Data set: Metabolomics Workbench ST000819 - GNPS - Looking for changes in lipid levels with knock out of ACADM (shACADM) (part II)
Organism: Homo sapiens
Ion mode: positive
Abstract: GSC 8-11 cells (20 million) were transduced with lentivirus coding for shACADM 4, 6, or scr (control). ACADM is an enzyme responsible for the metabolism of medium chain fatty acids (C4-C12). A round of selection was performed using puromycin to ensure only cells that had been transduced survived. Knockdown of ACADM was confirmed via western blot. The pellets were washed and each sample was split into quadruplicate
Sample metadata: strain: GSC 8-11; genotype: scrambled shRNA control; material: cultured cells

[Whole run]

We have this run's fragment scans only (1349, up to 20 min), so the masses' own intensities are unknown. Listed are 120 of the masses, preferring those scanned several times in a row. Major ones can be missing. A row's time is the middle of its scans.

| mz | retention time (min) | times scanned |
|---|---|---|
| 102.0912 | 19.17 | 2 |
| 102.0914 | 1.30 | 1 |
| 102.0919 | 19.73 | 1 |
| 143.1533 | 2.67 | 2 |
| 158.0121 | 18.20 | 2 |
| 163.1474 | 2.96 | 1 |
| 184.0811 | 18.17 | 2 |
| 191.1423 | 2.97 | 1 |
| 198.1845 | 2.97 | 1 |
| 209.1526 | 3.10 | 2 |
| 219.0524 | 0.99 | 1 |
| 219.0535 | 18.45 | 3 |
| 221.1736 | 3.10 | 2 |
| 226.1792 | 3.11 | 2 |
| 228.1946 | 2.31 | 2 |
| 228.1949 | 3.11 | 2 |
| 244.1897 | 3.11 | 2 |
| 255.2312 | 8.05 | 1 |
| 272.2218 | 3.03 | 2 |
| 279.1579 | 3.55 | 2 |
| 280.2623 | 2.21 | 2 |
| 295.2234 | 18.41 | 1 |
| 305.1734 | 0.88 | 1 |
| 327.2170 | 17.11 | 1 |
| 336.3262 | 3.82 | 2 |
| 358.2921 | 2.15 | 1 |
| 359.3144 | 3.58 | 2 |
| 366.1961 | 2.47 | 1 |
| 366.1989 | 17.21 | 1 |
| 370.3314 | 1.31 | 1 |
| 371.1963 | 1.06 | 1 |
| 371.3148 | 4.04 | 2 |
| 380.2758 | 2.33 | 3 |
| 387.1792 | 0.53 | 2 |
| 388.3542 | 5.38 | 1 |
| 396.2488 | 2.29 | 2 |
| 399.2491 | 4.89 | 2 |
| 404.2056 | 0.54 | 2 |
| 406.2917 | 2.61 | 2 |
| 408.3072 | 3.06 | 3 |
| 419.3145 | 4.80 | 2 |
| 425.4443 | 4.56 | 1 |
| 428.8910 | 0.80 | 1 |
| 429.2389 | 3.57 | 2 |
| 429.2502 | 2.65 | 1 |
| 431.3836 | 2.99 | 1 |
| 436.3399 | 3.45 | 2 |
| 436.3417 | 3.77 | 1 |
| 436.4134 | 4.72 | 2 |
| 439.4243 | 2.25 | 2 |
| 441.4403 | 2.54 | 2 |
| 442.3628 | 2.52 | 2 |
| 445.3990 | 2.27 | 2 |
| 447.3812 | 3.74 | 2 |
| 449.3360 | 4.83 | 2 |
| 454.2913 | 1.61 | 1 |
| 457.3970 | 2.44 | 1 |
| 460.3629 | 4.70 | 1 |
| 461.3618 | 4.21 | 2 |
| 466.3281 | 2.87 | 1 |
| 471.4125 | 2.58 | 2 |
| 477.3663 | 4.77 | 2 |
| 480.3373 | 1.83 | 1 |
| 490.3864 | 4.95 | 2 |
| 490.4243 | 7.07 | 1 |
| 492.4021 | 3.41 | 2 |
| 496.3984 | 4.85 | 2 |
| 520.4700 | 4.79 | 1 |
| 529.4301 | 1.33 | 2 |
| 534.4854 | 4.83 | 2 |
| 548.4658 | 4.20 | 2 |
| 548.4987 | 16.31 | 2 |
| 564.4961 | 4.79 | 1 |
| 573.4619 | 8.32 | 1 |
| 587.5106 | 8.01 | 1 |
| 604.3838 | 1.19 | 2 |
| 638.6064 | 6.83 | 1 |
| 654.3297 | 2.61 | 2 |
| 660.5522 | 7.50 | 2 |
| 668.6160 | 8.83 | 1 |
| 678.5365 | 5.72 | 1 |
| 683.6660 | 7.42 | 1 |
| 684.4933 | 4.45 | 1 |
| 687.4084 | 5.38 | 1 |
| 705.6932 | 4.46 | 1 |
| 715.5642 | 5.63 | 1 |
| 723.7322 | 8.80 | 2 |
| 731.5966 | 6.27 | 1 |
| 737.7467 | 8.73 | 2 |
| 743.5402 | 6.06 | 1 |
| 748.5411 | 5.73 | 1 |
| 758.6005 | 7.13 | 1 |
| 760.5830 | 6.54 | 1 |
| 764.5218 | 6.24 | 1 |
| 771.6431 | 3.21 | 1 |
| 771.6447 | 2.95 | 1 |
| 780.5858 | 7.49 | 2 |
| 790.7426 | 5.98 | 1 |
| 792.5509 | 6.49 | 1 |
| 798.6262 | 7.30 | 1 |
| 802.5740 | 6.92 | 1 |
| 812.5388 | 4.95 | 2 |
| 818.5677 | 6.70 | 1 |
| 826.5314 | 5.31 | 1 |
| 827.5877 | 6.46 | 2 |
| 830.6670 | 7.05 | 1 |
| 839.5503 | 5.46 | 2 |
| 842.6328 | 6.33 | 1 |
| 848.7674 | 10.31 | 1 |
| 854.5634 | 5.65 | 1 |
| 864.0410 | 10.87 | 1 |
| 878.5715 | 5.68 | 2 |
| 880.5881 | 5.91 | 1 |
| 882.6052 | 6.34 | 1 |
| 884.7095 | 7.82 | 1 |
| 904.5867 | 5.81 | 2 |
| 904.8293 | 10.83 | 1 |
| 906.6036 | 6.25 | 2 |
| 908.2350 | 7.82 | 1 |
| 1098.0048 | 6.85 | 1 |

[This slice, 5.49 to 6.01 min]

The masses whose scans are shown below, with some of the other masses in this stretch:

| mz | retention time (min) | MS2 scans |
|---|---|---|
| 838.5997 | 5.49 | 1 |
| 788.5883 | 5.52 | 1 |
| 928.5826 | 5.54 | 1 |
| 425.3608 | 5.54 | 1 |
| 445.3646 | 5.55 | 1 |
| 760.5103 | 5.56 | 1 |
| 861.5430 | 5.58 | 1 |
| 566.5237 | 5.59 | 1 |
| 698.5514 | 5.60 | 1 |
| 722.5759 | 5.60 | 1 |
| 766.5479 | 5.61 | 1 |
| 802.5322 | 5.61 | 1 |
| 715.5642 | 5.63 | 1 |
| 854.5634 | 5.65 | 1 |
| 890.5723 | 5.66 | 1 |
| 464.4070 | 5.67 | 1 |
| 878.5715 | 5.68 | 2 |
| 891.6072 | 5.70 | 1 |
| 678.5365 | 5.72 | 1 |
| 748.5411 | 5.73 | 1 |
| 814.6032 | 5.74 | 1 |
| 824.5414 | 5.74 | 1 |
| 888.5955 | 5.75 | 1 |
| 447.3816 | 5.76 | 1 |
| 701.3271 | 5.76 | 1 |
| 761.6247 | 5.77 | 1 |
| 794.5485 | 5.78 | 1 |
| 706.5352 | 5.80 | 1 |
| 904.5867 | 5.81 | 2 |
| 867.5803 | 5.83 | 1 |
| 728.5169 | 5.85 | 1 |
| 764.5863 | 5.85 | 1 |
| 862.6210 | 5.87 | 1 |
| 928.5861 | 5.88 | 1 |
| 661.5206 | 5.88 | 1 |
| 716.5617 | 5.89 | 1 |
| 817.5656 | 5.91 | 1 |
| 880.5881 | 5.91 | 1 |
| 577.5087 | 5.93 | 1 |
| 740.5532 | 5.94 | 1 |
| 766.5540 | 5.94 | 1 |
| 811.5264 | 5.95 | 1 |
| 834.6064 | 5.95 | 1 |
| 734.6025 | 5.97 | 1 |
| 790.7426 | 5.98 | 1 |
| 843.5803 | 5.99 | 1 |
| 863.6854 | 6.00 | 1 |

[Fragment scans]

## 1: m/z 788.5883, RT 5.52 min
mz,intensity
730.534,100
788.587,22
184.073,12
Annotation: Best ion formula, uncertain: C42H83N3O8P+.
Ranked candidates for C42H82N3O8P [M+H]+: CCCCCCCCCCCCCCCC(=O)OCC(COP(=O)([O-])OCC[N+](C)(C)C)OC(=O)CCCCCCCCCCCCC1(CCCC)N=N1: 14%; CCCCCCCCCCCCCCCCCC(=O)OCC(COP(=O)([O-])OCC[N+](C)(C)C)OC(=O)CCCCCCCCCCC1(CCCC)N=N1: 5%; CCCCCCCCCCCCCCCCCC(=O)OCC(COP(=O)([O-])OCC[N+](C)(C)C)OC(=O)CCCCC1(CCCCCCCCCC)N=N1: 3%; something else: 78%
Peak formulas, by exact mass: m/z 788.587 C42H83N3O8P+ (precursor); m/z 730.534 C40H77NO8P+; m/z 184.073 C5H15NO4P+

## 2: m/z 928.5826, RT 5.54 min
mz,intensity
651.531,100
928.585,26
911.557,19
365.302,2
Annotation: Tentatively the lipid PI 40:6 (C49H83O13P, [M+NH4]+).
Peak formulas, by exact mass: m/z 928.585 C49H87NO13P+ (precursor); m/z 911.557 C49H84O13P+

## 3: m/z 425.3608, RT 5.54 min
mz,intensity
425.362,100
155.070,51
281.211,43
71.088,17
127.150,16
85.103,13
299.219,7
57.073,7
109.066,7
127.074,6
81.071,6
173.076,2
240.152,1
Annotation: Best ion formula, uncertain: C26H49O4+. The call may need more than this one scan.
Ranked candidates for C26H48O4 [M+H]+: DINCH, CC(C)CCCCCCOC(=O)C1CCCCC1C(=O)OCCCCCCC(C)C: 52%; CC(C)CCCCCCCOC(=O)C1CCCCC1C(=O)OCCCCCC(C)C: 4%; something else: 44%
Peak formulas, by exact mass: m/z 425.362 C26H49O4+ (precursor); m/z 281.211 C17H29O3+; m/z 155.070 C8H11O3+

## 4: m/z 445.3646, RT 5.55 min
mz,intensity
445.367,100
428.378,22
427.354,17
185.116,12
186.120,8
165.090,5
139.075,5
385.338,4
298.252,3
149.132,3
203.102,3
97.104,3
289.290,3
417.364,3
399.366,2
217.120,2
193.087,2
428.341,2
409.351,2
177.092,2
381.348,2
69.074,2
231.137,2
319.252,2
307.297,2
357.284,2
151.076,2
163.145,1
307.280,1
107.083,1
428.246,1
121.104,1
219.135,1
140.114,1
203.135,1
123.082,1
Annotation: Best ion formula, uncertain: C29H49O3+. The call may need more than this one scan.

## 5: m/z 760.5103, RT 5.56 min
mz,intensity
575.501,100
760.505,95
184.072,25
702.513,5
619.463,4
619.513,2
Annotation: [M+H]+ of PS 34:2, C40H74NO10P (rule-based lipid annotation).
Peak formulas, by exact mass: m/z 760.505 C40H75NO10P+ (precursor); m/z 575.501 C37H67O4+

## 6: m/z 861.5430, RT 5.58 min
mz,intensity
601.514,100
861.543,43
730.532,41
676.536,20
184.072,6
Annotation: Best ion formula, uncertain: C45H82O13P+.

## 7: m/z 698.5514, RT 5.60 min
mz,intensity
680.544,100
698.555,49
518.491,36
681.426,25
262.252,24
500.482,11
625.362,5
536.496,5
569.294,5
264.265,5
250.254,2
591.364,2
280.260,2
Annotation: Tentatively the lipid HexCer 34:2;O2 (C40H75NO8, [M+H]+).
Peak formulas, by exact mass: m/z 698.555 C40H76NO8+ (precursor); m/z 680.544 C40H74NO7+; m/z 518.491 C34H64NO2+; m/z 500.482 C34H62NO+; m/z 262.252 C18H32N+

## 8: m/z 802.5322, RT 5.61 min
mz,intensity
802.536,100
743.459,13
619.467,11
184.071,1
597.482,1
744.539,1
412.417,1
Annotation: Probably PC 36:5, C44H78NO8P, as [M+Na]+.
Peak formulas, by exact mass: m/z 802.536 C44H78NNaO8P+ (precursor); m/z 743.459 C41H69NaO8P+

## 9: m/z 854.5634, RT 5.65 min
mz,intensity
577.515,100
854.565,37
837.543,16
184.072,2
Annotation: Best ion formula, uncertain: C50H81NO8P+. A better scan would help confirm this.
Peak formulas, by exact mass: m/z 854.565 C50H81NO8P+ (precursor); m/z 837.543 C50H78O8P+; m/z 577.515 C37H69O4+

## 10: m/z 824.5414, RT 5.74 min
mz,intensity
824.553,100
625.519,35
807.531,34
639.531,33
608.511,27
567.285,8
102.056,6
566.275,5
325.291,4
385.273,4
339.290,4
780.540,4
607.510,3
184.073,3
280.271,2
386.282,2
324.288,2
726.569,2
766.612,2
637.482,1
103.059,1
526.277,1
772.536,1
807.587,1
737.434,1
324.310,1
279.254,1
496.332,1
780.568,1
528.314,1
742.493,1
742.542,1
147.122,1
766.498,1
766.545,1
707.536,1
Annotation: Fragments are those of a phosphatidylserine. Mass fits PS 39:5, C45H78NO10P, as [M+H]+.
Peak formulas, by exact mass: m/z 726.569 C45H76NO6+; m/z 625.519 C41H69O4+; m/z 385.273 C25H37O3+; m/z 339.290 C21H39O3+; m/z 324.288 C20H38NO2+

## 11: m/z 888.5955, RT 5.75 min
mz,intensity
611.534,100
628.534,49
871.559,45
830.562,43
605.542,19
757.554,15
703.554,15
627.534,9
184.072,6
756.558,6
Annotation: Best ion formula, uncertain: C47H87NO12P+. A better scan would help confirm this.

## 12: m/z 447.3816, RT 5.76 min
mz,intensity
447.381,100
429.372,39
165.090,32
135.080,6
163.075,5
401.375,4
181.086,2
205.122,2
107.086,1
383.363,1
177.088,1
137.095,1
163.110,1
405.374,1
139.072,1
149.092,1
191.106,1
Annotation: Ion C29H51O3+, likely [M+H]+ of C29H50O3; structure open. Likely class: Prenol lipids.
Ranked candidates for C29H50O3 [M+H]+: Tocopherylquinone, CC1=C(C)C(=O)C(CCC(C)(O)CCCC(C)CCCC(C)CCCC(C)C)=C(C)C1=O: 50%; CC1=C(C)C(=O)C2(CCC(C)CCCC(C)CCCC(C)CCCC(C)C)OC2(C)C1=O: 6%; CC1=C(C)C2=C(CCC(C)(CCCC(C)CCCC(C)CCCC(C)C)O2)C(C)(O)C1=O: 6%; Cc1c(O)c(C)c2c(c1CO)OC(C)(CCCC(C)CCCC(C)CCCC(C)C)CC2: 5%; CC1=C(C)C(C)(O)C(=O)C2=C1OC(C)(CCCC(C)CCCC(C)CCCC(C)C)CC2: 4%; something else: 29%
Peak formulas, by exact mass: m/z 447.381 C29H51O3+ (precursor); m/z 429.372 C29H49O2+; m/z 401.375 C28H49O+; m/z 181.086 C10H13O3+; m/z 165.090 C10H13O2+; m/z 163.075 C10H11O2+; m/z 135.080 C9H11O+

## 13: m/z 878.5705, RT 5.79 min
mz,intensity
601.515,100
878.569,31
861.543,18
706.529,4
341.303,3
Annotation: [M+NH4]+ of PI 36:3, C45H81O13P (rule-based lipid annotation).
Peak formulas, by exact mass: m/z 878.569 C45H85NO13P+ (precursor); m/z 861.543 C45H82O13P+; m/z 601.515 C39H69O4+

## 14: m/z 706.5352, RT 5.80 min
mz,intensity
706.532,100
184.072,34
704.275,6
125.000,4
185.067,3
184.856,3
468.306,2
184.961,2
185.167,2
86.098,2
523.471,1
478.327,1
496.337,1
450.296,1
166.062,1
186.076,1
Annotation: phosphatidylcholine; PC 30:0; C38H76NO8P; [M+H]+.
Peak formulas, by exact mass: m/z 706.532 C38H77NO8P+ (precursor); m/z 468.306 C22H47NO7P+; m/z 125.000 C2H6O4P+

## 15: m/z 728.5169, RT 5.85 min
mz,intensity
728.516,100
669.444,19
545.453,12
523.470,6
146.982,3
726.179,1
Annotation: Elutes with scan 14, and the two masses fit one molecule, C38H76NO8P, as [M+H]+ there and [M+Na]+ here. So this ion is probably C38H76NNaO8P+.
Peak formulas, by exact mass: m/z 728.516 C38H76NNaO8P+ (precursor); m/z 669.444 C35H67NaO8P+; m/z 146.982 C2H5NaO4P+

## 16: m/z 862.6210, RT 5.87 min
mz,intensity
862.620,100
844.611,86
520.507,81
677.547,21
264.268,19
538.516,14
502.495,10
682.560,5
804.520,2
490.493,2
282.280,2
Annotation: Tentatively the lipid Hex2Cer 34:1;O2 (C46H87NO13, [M+H]+).
Peak formulas, by exact mass: m/z 862.620 C46H88NO13+ (precursor); m/z 844.611 C46H86NO12+; m/z 682.560 C40H76NO7+; m/z 538.516 C34H68NO3+; m/z 520.507 C34H66NO2+; m/z 502.495 C34H64NO+; m/z 264.268 C18H34N+

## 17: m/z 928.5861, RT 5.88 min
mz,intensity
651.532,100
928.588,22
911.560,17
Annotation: Tentatively the lipid PI 40:6 (C49H83O13P, [M+NH4]+).
Peak formulas, by exact mass: m/z 928.588 C49H87NO13P+ (precursor); m/z 911.560 C49H84O13P+

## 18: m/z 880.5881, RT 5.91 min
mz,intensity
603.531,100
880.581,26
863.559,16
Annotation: Ion C45H87NO13P+, likely [M+NH4]+ of C45H83O13P; structure open.
Peak formulas, by exact mass: m/z 880.581 C45H87NO13P+ (precursor); m/z 863.559 C45H84O13P+; m/z 603.531 C39H71O4+

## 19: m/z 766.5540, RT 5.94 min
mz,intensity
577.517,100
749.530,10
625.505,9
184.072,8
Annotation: [M+NH4]+ of PG 34:1, C40H77O10P (rule-based lipid annotation).
Peak formulas, by exact mass: m/z 749.530 C40H78O10P+; m/z 625.505 C37H69O7+; m/z 577.517 C37H69O4+

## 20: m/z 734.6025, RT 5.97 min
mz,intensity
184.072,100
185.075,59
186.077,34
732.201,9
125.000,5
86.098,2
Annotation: Level 3: PC O-33:0 | C41H84NO7P | [M+H]+.
Peak formulas, by exact mass: m/z 184.072 C5H15NO4P+; m/z 125.000 C2H6O4P+

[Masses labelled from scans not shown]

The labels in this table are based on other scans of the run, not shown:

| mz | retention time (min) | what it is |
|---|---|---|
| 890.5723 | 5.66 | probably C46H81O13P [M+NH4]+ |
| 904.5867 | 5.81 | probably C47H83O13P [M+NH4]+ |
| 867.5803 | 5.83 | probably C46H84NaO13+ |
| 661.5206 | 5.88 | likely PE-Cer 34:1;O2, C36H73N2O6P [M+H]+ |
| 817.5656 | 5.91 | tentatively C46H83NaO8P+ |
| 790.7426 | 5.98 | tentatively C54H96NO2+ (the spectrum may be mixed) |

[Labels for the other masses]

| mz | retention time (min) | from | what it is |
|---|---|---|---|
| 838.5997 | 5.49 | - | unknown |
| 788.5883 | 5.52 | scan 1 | tentatively C42H83N3O8P+ |
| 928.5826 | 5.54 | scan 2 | tentatively PI 40:6, C49H83O13P [M+NH4]+ |
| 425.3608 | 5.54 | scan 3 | tentatively C26H49O4+ |
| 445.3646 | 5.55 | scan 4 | tentatively C29H49O3+ |
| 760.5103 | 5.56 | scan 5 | PS 34:2, C40H74NO10P [M+H]+ |
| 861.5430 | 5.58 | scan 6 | tentatively C45H82O13P+ |
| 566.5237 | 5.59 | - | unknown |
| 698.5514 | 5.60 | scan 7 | tentatively HexCer 34:2;O2, C40H75NO8 [M+H]+ |
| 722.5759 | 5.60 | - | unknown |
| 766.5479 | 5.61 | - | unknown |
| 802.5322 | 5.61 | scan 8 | likely PC 36:5, C44H78NO8P [M+Na]+ |
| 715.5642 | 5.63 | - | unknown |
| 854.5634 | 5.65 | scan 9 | tentatively C50H81NO8P+ |
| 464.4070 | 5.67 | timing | probably [M+NH4]+ of the molecule that gives 447.3816 (C29H50O3) |
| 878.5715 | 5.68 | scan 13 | PI 36:3, C45H81O13P [M+NH4]+ |
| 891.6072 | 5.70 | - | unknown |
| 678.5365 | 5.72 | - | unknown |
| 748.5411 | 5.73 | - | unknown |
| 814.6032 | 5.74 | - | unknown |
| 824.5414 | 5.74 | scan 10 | PS 39:5, C45H78NO10P [M+H]+ |
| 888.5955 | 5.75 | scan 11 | tentatively C47H87NO12P+ |
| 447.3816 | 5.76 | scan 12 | probably C29H50O3 [M+H]+ |
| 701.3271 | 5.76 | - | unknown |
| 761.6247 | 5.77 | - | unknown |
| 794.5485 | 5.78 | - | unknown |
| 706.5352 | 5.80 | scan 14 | PC 30:0, C38H76NO8P [M+H]+ |
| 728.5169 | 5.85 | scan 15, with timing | probably [M+Na]+ of the molecule that gives 706.5352 (PC 30:0) |
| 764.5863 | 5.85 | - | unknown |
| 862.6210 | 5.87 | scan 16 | tentatively Hex2Cer 34:1;O2, C46H87NO13 [M+H]+ |
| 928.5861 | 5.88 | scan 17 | tentatively PI 40:6, C49H83O13P [M+NH4]+ |
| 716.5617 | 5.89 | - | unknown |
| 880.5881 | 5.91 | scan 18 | probably C45H83O13P [M+NH4]+ |
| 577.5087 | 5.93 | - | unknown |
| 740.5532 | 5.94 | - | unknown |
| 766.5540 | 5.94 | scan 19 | PG 34:1 or its isomer BMP, C40H77O10P [M+NH4]+ |
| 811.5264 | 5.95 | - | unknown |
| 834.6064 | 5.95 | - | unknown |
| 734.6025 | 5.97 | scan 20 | PC O-33:0, C41H84NO7P [M+H]+ |
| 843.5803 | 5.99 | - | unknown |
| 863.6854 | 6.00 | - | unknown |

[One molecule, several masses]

- At 5.76 min, 2 masses probably come from one molecule, C29H50O3: 447.3816 [M+H]+ and 464.4070 [M+NH4]+.
- At 5.80 min, 2 masses probably come from one molecule, PC 30:0 (C38H76NO8P): 706.5352 [M+H]+ and 728.5169 [M+Na]+.